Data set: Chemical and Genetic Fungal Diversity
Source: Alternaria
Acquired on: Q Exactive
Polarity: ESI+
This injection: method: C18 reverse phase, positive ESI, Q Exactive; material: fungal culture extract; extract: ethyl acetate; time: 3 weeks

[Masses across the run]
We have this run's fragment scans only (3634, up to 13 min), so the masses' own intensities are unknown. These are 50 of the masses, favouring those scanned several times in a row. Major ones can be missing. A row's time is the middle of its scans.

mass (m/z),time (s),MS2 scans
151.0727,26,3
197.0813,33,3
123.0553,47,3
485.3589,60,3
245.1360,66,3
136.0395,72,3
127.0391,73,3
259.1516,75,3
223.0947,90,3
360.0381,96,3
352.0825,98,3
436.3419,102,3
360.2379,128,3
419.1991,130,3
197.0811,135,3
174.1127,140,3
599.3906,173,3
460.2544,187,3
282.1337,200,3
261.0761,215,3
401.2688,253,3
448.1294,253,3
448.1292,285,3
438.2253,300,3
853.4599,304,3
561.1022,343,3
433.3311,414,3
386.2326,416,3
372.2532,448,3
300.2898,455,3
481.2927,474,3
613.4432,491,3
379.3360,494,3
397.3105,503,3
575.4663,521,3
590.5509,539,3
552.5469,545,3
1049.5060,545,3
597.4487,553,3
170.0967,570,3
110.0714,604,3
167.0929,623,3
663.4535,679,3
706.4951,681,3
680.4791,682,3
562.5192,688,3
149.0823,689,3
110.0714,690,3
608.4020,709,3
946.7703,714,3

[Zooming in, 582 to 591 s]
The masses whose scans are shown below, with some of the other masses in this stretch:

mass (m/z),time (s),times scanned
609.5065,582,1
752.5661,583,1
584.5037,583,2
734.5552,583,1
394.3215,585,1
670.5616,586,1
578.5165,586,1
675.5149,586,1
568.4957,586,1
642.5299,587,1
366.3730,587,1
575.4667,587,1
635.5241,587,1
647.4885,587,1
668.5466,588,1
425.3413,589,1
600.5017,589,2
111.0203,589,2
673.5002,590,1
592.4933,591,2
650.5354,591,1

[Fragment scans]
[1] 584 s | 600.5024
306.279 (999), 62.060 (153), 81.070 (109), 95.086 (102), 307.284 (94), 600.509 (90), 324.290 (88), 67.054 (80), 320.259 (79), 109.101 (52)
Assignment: Low-mass fragments fit 109.101 C8H13+, 95.086 C7H11+, 81.070 C6H9+, 67.054 C5H7+, 62.060 C2H8NO+. Ranked ion formulas (unconfirmed): C35H70NO4S+, score 0.17.

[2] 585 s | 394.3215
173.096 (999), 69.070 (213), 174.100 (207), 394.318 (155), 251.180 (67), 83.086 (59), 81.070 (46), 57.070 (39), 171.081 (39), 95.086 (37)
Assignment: Low-mass fragments fit 83.086 C6H11+, 69.070 C5H9+.

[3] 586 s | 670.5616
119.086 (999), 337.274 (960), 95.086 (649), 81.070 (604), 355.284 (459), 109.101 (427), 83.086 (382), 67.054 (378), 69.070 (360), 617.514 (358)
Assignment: Likely formula C39H72O7 ([M+NH4]+, ion C39H76NO7+). Confidence 0.99.
Peak assignments: 67.054 = C5H7+; 69.070 = C5H9+; 81.070 = C6H9+; 83.086 = C6H11+; 95.086 = C7H11+; 109.101 = C8H13+; 119.086 = C9H11+; 337.274 = C21H37O3+; 355.284 = C21H39O4+; 617.514 = C39H69O5+ loss of 2 H2O + NH3

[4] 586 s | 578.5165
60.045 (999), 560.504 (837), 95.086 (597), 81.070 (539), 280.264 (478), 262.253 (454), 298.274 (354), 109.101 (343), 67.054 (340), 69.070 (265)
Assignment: Likely formula C36H67NO4 ([M+H]+, ion C36H68NO4+). Confidence 0.78.
Peak assignments: 60.045 = C2H6NO+; 67.054 = C5H7+; 69.070 = C5H9+; 81.070 = C6H9+; 95.086 = C7H11+; 109.101 = C8H13+; 262.253 = C18H32N+; 280.264 = C18H34NO+; 298.274 = C18H36NO2+; 560.504 = C36H66NO3+ loss of H2O

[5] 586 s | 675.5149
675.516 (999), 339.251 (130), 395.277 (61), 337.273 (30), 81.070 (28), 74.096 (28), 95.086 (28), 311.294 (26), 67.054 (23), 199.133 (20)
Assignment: Appears at about the same time as scan 3, and together they fit one molecule, C39H72O7, as [M+NH4]+ there and [M+Na]+ here. The ion is then C39H72NaO7+.
Peak assignments: 67.054 = C5H7+; 81.070 = C6H9+; 95.086 = C7H11+; 199.133 = C11H19O3+; 311.294 = C20H39O2+; 337.273 = C21H37O3+; 339.251 = C18H36NaO4+; 395.277 = C21H40NaO5+; 675.516 = precursor

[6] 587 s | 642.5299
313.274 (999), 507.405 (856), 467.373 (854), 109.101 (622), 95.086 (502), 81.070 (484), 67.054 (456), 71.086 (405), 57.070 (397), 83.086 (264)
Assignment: Best ion formula, uncertain: C37H72NO7+. Confidence 0.69.
Peak assignments: 57.070 = C4H9+; 67.054 = C5H7+; 71.086 = C5H11+; 81.070 = C6H9+; 83.086 = C6H11+; 95.086 = C7H11+; 109.101 = C8H13+; 313.274 = C19H37O3+; 467.373 = C28H51O5+

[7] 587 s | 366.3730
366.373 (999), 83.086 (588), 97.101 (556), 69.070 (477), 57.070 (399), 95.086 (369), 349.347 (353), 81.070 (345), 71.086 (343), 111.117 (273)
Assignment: Likely formula C24H47NO ([M+H]+, ion C24H48NO+). Confidence 0.95.
Peak assignments: 57.070 = C4H9+; 69.070 = C5H9+; 71.086 = C5H11+; 81.070 = C6H9+; 83.086 = C6H11+; 95.086 = C7H11+; 97.101 = C7H13+; 111.117 = C8H15+; 349.347 = C24H45O+ loss of NH3; 366.373 = precursor

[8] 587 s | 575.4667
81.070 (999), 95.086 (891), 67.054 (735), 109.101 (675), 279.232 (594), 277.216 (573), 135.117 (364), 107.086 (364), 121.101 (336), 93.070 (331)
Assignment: Best ion formula, uncertain: C36H63O5+. This scan alone may not settle the call. Confidence 0.86.
Peak assignments: 67.054 = C5H7+; 81.070 = C6H9+; 93.070 = C7H9+; 95.086 = C7H11+; 107.086 = C8H11+; 109.101 = C8H13+; 135.117 = C10H15+; 277.216 = C18H29O2+; 279.232 = C18H31O2+

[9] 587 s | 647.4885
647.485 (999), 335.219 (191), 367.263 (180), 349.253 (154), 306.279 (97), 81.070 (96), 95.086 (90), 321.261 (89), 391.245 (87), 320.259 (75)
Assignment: Best ion formula, uncertain: C39H67O7+. This ion alone may not settle the call. Confidence 0.87.
Peak assignments: 81.070 = C6H9+; 95.086 = C7H11+; 349.253 = C25H33O+; 647.485 = precursor

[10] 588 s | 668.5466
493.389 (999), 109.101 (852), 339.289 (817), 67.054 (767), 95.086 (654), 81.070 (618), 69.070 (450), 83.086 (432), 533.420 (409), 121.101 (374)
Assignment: Best ion formula, uncertain: C39H74NO7+.
Peak assignments: 67.054 = C5H7+; 69.070 = C5H9+; 81.070 = C6H9+; 83.086 = C6H11+; 95.086 = C7H11+; 109.101 = C8H13+; 339.289 = C21H39O3+; 493.389 = C30H53O5+

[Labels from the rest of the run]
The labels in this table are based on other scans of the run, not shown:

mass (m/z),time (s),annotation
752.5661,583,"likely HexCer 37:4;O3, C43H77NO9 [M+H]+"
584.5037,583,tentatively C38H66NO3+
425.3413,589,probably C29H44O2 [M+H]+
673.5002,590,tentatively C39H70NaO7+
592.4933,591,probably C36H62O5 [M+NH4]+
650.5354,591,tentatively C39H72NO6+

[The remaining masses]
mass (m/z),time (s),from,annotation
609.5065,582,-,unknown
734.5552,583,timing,probably [M+H-H2O]+ of the molecule that gives 752.5661 (likely HexCer 37:4;O3)
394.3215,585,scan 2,unknown
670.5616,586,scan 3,probably C39H72O7 [M+NH4]+
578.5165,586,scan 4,probably C36H67NO4 [M+H]+
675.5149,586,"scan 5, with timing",probably [M+Na]+ of the molecule that gives 670.5616 (C39H72O7)
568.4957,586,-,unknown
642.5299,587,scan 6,tentatively C37H72NO7+
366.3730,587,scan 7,probably C24H47NO [M+H]+
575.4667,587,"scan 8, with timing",probably [M+H]+ of the molecule that gives 592.4933 (C36H62O5)
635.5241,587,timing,probably [M+H-H2O]+ of the molecule that gives 670.5616 (C39H72O7)
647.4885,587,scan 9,tentatively C39H67O7+
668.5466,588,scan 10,tentatively C39H74NO7+
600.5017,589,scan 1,unknown
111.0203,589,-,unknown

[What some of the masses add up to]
- At 583 s, 2 masses probably come from one molecule, likely HexCer 37:4;O3 (C43H77NO9): 752.5661 [M+H]+ and 734.5552 [M+H-H2O]+.
- At 586 s, 3 masses probably come from one molecule, C39H72O7: 670.5616 [M+NH4]+, 675.5149 [M+Na]+ and 635.5241 [M+H-H2O]+.
- At 591 s, 2 masses probably come from one molecule, C36H62O5: 592.4933 [M+NH4]+ and 575.4667 [M+H]+.